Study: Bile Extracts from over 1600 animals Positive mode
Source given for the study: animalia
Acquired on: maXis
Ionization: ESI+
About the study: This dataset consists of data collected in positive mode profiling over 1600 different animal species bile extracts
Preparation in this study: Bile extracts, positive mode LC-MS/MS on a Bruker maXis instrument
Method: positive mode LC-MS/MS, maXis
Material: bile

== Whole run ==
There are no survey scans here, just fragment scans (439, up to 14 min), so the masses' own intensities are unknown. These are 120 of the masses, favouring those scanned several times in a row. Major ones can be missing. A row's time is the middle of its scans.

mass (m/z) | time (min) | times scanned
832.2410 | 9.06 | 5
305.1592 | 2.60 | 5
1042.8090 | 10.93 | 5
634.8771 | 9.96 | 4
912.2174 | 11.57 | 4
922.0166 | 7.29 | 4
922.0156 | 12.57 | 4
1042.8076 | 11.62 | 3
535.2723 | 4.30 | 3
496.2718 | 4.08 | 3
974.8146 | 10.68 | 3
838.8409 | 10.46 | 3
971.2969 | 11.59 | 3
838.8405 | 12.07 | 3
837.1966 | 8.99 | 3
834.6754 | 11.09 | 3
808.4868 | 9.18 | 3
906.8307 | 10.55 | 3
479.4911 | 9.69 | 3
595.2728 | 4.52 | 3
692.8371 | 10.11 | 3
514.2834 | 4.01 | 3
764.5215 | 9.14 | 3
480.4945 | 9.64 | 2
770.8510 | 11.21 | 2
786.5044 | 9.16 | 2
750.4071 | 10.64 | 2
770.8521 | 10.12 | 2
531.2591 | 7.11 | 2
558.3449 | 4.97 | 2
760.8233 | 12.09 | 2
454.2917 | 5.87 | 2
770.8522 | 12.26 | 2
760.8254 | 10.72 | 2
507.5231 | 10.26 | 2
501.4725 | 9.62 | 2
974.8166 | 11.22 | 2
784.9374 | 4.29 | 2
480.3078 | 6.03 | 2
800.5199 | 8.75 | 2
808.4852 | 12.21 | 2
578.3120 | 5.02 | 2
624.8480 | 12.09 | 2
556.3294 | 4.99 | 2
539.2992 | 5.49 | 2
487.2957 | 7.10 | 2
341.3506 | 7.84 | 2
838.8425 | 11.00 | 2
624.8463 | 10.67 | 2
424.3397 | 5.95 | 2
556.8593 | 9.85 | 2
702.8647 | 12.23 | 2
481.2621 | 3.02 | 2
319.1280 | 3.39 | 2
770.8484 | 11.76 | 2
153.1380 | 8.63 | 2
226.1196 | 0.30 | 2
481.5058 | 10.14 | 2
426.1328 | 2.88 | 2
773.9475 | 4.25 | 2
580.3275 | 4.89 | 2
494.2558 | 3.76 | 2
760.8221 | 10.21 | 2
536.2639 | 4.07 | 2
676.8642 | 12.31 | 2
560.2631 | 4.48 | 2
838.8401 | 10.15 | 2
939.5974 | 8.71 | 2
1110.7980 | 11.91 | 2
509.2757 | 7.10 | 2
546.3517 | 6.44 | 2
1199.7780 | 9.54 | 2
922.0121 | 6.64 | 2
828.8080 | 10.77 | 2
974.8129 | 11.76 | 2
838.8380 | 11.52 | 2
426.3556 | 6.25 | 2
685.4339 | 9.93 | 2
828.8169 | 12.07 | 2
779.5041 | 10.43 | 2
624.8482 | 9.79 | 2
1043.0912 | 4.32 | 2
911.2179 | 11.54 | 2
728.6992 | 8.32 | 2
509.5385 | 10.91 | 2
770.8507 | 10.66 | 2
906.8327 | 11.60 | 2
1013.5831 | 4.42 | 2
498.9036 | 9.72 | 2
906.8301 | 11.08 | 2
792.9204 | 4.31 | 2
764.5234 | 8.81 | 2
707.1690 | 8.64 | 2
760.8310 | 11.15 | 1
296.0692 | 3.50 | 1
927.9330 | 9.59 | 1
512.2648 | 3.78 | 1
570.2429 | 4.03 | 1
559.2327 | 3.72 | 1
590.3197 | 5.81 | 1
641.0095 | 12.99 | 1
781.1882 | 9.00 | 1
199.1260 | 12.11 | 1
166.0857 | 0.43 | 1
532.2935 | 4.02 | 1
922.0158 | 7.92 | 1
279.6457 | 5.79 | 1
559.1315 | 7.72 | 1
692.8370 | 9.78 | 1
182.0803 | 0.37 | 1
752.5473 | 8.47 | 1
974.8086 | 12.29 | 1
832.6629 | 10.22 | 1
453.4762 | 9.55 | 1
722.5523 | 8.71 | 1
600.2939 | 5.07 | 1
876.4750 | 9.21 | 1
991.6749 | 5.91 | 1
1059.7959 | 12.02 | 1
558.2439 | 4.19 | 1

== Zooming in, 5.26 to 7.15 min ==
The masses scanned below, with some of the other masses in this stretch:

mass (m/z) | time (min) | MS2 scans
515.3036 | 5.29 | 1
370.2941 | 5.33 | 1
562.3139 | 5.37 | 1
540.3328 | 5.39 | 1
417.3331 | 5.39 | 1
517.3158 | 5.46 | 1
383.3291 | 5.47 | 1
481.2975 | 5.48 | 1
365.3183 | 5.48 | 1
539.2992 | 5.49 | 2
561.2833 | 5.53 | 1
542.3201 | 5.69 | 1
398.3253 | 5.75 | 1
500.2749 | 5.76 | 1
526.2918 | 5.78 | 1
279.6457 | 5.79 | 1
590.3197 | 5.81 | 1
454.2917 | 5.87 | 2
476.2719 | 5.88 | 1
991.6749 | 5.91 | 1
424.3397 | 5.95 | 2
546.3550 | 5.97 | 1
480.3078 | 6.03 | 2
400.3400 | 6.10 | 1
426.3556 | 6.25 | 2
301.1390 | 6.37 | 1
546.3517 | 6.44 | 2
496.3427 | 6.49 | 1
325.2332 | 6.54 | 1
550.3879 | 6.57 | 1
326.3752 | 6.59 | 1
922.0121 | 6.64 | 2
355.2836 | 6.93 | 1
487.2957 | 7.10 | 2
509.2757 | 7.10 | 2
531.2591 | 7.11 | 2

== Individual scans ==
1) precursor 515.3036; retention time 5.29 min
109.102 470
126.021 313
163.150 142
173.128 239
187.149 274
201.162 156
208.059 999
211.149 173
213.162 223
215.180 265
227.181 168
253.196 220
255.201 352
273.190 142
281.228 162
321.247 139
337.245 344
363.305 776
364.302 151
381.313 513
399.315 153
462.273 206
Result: Ion formula C27H47O7S+; adduct and structure open. Likely class: Steroids and steroid derivatives.
Possible structures for C27H48O8S [M+H-H2O]+ (probability): CC(CCCC(C)(O)COS(=O)(=O)O)C1CCC2C3C(O)CC4CC(O)CCC4(C)C3CC(O)C12C: 0.24 | not listed: 0.76
Assigned peaks: 109.102: C8H13+ | 187.149: C11H23S+ | 201.162: C15H21+ | 213.162: C16H21+ | 215.180: C16H23+ | 227.181: C14H27S+ | 273.190: C15H29O2S+ | 281.228: C18H33S+ | 321.247: C17H37O3S+ | 363.305: C24H43S+

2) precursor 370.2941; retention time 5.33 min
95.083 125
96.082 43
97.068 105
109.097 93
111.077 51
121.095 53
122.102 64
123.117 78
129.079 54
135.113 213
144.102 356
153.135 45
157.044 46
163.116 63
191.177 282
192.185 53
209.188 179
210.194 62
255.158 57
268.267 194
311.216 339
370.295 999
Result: Ion formula C21H40NO4+; adduct and structure open.

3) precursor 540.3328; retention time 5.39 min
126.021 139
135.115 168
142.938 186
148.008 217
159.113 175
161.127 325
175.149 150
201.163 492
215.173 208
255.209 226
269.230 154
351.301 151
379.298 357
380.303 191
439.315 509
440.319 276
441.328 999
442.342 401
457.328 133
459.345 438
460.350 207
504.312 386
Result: Ion formula probably C29H50NO6S+.
Assigned peaks: 126.021: C2H8NO3S+ | 175.149: C13H19+ | 201.163: C15H21+ | 255.209: C19H27+ | 269.230: C17H33S+ | 351.301: C26H39+ | 379.298: C27H39O+ | 380.303: C19H42NO6+ | 440.319: C25H46NO3S+ | 457.328: C29H45O4+ | 459.345: C29H47O4+ loss of H3NO2S | 504.312: C29H46NO4S+ loss of 2 H2O

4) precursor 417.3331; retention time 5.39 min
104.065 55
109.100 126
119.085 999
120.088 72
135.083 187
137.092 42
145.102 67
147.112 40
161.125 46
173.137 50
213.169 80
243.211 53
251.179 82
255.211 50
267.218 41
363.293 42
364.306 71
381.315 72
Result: Ion formula probably C27H45O3+.
Possible structures for C27H44O3 [M+H]+ (probability): Calcitriol, C=C1C(=CC=C2CCCC3(C)C2CCC3C(C)CCCC(C)(C)O)CC(O)CC1O: 0.47 | Secalciferol, C=C1CCC(O)CC1=CC=C1CCCC2(C)C1CCC2C(C)CCC(O)C(C)(C)O: 0.09 | not listed: 0.44
Assigned peaks: 109.100: C8H13+ | 119.085: C9H11+ | 243.211: C18H27+ | 255.211: C19H27+ | 381.315: C27H41O+ loss of 2 H2O

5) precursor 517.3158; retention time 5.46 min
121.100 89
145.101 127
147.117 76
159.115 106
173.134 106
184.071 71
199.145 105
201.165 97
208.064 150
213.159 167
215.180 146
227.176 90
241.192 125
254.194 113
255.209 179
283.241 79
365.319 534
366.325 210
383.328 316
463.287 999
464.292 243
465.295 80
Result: Likely formula C27H48O7S ([M+H]+, ion C27H49O7S+). Likely class: Steroids and steroid derivatives.
Possible structures for C27H48O7S [M+H]+ (probability): CC(CCCC(C)C1CCC2C3C(O)CC4CC(O)CCC4(C)C3CC(O)C12C)COS(=O)(=O)O (in silico): 0.13 | not listed: 0.87
Assigned peaks: 121.100: C9H13+ | 145.101: C11H13+ | 147.117: C11H15+ | 173.134: C10H21S+ | 241.192: C18H25+ | 255.209: C19H27+ | 283.241: C21H31+ | 365.319: C24H45S+ | 463.287: C27H43O4S+ loss of 3 H2O

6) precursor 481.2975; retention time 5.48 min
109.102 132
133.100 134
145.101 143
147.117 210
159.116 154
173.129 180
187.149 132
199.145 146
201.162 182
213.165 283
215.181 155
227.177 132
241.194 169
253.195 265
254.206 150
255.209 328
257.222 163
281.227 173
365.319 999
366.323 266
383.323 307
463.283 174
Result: Comes out with scan 5, and together they fit one molecule, C27H48O7S, as [M+H]+ there and [M+H-2H2O]+ here. So this ion is probably C27H45O5S+.
Assigned peaks: 109.102: C8H13+ | 133.100: C10H13+ | 145.101: C11H13+ | 147.117: C11H15+ | 159.116: C12H15+ | 187.149: C14H19+ | 201.162: C15H21+ | 227.177: C17H23+ | 241.194: C18H25+ | 253.195: C19H25+ | 255.209: C19H27+ | 365.319: C24H45S+ | 463.283: C27H43O4S+ loss of H2O

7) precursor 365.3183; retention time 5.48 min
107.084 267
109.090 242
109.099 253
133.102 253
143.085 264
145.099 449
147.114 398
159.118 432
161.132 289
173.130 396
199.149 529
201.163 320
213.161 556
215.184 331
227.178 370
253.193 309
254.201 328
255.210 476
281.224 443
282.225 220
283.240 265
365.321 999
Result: Ion formula probably C27H41+.
Assigned peaks: 107.084: C8H11+ | 133.102: C10H13+ | 143.085: C11H11+ | 159.118: C12H15+ | 161.132: C12H17+ | 173.130: C13H17+ | 199.149: C15H19+ | 201.163: C15H21+ | 213.161: C16H21+ | 227.178: C17H23+ | 253.193: C19H25+ | 255.210: C19H27+ | 281.224: C21H29+ loss of C6H12 | 283.240: C21H31+ loss of C6H10 | 365.321: C27H41+ (precursor)

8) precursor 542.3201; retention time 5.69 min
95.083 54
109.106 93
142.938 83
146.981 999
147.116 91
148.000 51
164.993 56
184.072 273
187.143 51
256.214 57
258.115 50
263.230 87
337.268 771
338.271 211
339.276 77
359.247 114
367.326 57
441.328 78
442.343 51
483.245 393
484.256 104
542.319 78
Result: Likely the lipid LPC 18:2 (C26H50NO7P, [M+Na]+).
Assigned peaks: 146.981: C2H5NaO4P+ | 147.116: C11H15+ | 483.245: C23H41NaO7P+ loss of C3H9N | 542.319: C26H50NNaO7P+ (precursor)

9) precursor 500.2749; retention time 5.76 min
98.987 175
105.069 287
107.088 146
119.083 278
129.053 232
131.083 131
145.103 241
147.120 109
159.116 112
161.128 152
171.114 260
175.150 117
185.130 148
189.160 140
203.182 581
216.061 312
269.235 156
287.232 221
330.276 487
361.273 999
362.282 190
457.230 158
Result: Tentatively the lipid LPE 18:2 (C23H44NO7P, [M+Na]+). This scan alone may not settle the call.
Assigned peaks: 105.069: C8H9+ | 159.116: C12H15+ | 287.232: C18H32NaO+ | 362.282: C19H41NO3P+ | 457.230: C21H39NaO7P+ loss of C2H5N

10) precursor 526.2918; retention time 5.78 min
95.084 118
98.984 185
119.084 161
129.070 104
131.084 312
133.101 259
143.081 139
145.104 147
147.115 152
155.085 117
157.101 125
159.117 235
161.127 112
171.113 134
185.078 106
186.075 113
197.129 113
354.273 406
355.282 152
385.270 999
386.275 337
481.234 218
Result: Ion formula C27H45NO7P+; adduct and structure open. Likely class: Glycerophospholipids.
Assigned peaks: 95.084: C7H11+ | 98.984: H4O4P+ | 119.084: C9H11+ | 129.070: C10H9+ | 131.084: C10H11+ | 133.101: C10H13+ | 155.085: C12H11+ | 157.101: C12H13+ | 159.117: C12H15+ | 186.075: C8H12NO4+ | 197.129: C8H22O3P+ | 355.282: C21H39O4+ | 481.234: C25H38O7P+ loss of C2H7N

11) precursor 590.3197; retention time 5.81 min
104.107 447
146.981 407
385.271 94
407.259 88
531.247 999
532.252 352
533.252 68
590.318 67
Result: Tentatively the lipid LPC 22:6 (C30H50NO7P, [M+Na]+).
Assigned peaks: 104.107: C5H14NO+ | 146.981: C2H5NaO4P+ | 407.259: C27H35O3+ | 531.247: C27H41NaO7P+ loss of C3H9N | 590.318: C30H50NNaO7P+ (precursor)

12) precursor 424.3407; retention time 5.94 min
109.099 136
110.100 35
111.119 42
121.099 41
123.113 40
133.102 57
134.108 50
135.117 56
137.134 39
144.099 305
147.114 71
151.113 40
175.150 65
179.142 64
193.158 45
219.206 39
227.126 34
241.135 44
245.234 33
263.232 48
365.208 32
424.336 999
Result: Low-mass fragments fit 135.117 C10H15+.

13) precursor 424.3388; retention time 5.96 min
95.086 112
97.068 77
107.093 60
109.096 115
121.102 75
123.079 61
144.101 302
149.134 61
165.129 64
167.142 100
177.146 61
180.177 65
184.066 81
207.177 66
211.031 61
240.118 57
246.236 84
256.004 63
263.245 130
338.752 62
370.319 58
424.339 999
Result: Ion formula probably C25H46NO4+. This scan alone may not settle the call.

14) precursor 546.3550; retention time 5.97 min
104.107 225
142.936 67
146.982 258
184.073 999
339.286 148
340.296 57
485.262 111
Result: Tentatively the lipid LPC 20:3 (C28H52NO7P, [M+H]+).
Assigned peaks: 104.107: C5H14NO+ | 184.073: C5H15NO4P+ | 339.286: C21H39O3+

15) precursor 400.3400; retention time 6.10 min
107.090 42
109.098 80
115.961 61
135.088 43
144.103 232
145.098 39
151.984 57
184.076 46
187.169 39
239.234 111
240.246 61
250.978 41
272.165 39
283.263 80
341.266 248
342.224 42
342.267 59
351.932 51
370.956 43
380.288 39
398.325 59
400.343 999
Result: Ion formula C23H46NO4+; adduct and structure open.

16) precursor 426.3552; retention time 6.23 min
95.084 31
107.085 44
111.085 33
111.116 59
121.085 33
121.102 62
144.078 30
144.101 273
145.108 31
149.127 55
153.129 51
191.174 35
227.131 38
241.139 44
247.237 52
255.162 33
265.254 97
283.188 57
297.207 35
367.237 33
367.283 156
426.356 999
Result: Ion formula C25H48NO4+; adduct and structure open. Likely class: Fatty Acyls.
Assigned peaks: 95.084: C7H11+ | 107.085: C8H11+ | 111.116: C8H15+ | 121.085: C5H13O3+ | 121.102: C9H13+ | 144.101: C7H14NO2+ | 265.254: C18H33O+ | 283.188: C16H27O4+ | 297.207: C17H29O4+ | 367.283: C22H39O4+ loss of C3H9N | 426.356: C25H48NO4+ (precursor)

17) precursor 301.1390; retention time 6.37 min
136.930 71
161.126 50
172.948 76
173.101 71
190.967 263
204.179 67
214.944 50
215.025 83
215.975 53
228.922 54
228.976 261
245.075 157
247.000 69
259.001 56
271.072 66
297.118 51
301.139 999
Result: Ion formula probably C16H22NaO4+. This scan alone may not settle the call.

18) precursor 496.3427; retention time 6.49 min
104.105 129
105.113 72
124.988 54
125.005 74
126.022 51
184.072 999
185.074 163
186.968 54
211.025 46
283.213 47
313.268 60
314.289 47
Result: Ion formula C24H51NO7P+; adduct and structure open. Likely class: Glycerophospholipids.
Assigned peaks: 184.072: C5H15NO4P+

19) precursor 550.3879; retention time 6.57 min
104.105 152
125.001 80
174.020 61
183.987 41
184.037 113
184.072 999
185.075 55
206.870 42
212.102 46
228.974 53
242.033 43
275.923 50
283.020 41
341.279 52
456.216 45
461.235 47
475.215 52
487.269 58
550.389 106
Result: Lipid LPC 20:1 (C28H56NO7P, [M+H]+); chains and positions are not fixed. This scan alone may not settle the call.
Assigned peaks: 125.001: C2H6O4P+ | 184.037: C4H11NO5P+ | 184.072: C5H15NO4P+ | 212.102: C7H19NO4P+ | 550.389: C28H57NO7P+ (precursor)

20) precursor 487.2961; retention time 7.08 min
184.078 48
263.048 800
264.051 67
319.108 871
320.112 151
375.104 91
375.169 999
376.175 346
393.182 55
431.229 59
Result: Tentatively CC(C)(C)c1cc2c(c(C(C)(C)C)c1)OP(=O)(O)Oc1c(cc(C(C)(C)C)cc1C(C)(C)C)C2 (C29H43O4P, [M+H]+).
Possible structures for C29H43O4P [M+H]+ (probability): CC(C)(C)c1cc2c(c(C(C)(C)C)c1)OP(=O)(O)Oc1c(cc(C(C)(C)C)cc1C(C)(C)C)C2: 0.52 | CC(C)(C)c1ccc2c(C(C)(C)C)c1Cc1c(C(C)(C)C)ccc(c1C(C)(C)C)OP(=O)(O)O2: 0.04 | COP1(=O)Oc2c(cc(C(C)(C)C)cc2C(C)(C)C)-c2cc(C(C)(C)C)cc(C(C)(C)C)c2O1: 0.04 | CC(C)(C)c1cc2c(c(C(C)(C)C)c1)Cc1c(cc(C(C)(C)C)cc1C(C)(C)C)OP(=O)(O)O2: 0.04 | not listed: 0.36
Assigned peaks: 319.108: C17H20O4P+ | 375.169: C21H28O4P+ | 431.229: C25H36O4P+ loss of C4H8

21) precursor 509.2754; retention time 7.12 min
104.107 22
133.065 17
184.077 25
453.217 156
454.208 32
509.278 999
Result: Comes out with scan 20, and the two masses fit one molecule, C29H43O4P, as [M+H]+ there and [M+Na]+ here. Tentatively CC(C)(C)c1cc2c(c(C(C)(C)C)c1)OP(=O)(O)Oc1c(cc(C(C)(C)C)cc1C(C)(C)C)C2 (C29H43O4P, [M+Na]+). Another ion of the same compound would help confirm this.
Assigned peaks: 133.065: C9H9O+ | 453.217: C25H35NaO4P+ loss of C4H8 | 509.278: C29H43NaO4P+ (precursor)

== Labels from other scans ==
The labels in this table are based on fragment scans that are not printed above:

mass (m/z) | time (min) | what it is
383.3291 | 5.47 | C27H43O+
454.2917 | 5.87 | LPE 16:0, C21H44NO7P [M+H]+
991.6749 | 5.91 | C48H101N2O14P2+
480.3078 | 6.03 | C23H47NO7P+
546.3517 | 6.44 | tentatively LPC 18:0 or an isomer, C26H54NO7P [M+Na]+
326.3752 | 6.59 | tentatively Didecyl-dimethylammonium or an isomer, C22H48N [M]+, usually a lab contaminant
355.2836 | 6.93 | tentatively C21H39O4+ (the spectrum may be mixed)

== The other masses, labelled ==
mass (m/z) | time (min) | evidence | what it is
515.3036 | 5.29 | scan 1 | C27H47O7S+
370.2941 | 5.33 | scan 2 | probably C21H40NO4+
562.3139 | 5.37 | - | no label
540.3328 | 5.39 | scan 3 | tentatively C29H50NO6S+
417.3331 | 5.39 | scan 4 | tentatively C27H45O3+
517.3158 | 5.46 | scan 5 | probably C27H48O7S [M+H]+
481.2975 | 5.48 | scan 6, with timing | probably [M+H-2H2O]+ of the molecule that gives 517.3158 (C27H48O7S)
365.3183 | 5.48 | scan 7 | tentatively C27H41+
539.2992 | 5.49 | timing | probably [M+Na]+ of the molecule that gives 517.3158 (C27H48O7S)
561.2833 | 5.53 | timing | probably [M+2Na-H]+ of the molecule that gives 517.3158 (C27H48O7S)
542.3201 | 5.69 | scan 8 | likely LPC 18:2, C26H50NO7P [M+Na]+
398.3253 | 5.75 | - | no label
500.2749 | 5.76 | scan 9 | tentatively LPE 18:2, C23H44NO7P [M+Na]+
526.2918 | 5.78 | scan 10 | C27H45NO7P+
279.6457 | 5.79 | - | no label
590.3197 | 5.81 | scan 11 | tentatively LPC 22:6, C30H50NO7P [M+Na]+
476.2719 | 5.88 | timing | probably [M+Na]+ of the molecule that gives 454.2917 (LPE 16:0)
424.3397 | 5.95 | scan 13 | tentatively C25H46NO4+
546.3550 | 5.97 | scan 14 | tentatively LPC 20:3, C28H52NO7P [M+H]+
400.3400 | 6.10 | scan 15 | probably C23H46NO4+
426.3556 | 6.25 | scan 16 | C25H48NO4+
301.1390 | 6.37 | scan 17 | tentatively C16H22NaO4+
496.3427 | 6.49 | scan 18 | C24H51NO7P+
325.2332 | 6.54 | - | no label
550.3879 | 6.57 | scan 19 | likely LPC 20:1, C28H56NO7P [M+H]+
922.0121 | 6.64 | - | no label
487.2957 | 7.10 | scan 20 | tentatively CC(C)(C)c1cc2c(c(C(C)(C)C)c1)OP(=O)(O)Oc1c(cc(C(C)(C)C)cc1C(C)(C)C)C2, C29H43O4P [M+H]+, usually a lab contaminant
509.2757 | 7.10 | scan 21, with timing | probably [M+Na]+ of the molecule that gives 487.2957 (C29H43O4P), usually a lab contaminant
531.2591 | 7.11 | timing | probably [M+2Na-H]+ of the molecule that gives 487.2957 (C29H43O4P), usually a lab contaminant

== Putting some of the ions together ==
- At 5.46 min, 4 masses probably come from one molecule, C27H48O7S: 517.3158 [M+H]+, 539.2992 [M+Na]+, 481.2975 [M+H-2H2O]+ and 561.2833 [M+2Na-H]+.
- At 5.87 min, 2 masses probably come from one molecule, LPE 16:0 (C21H44NO7P): 454.2917 [M+H]+ and 476.2719 [M+Na]+.
- At 7.10 min, 3 masses probably come from one molecule, tentatively CC(C)(C)c1cc2c(c(C(C)(C)C)c1)OP(=O)(O)Oc1c(cc(C(C)(C)C)cc1C(C)(C)C)C2 (C29H43O4P), usually a lab contaminant: 487.2957 [M+H]+, 509.2757 [M+Na]+ and 531.2591 [M+2Na-H]+.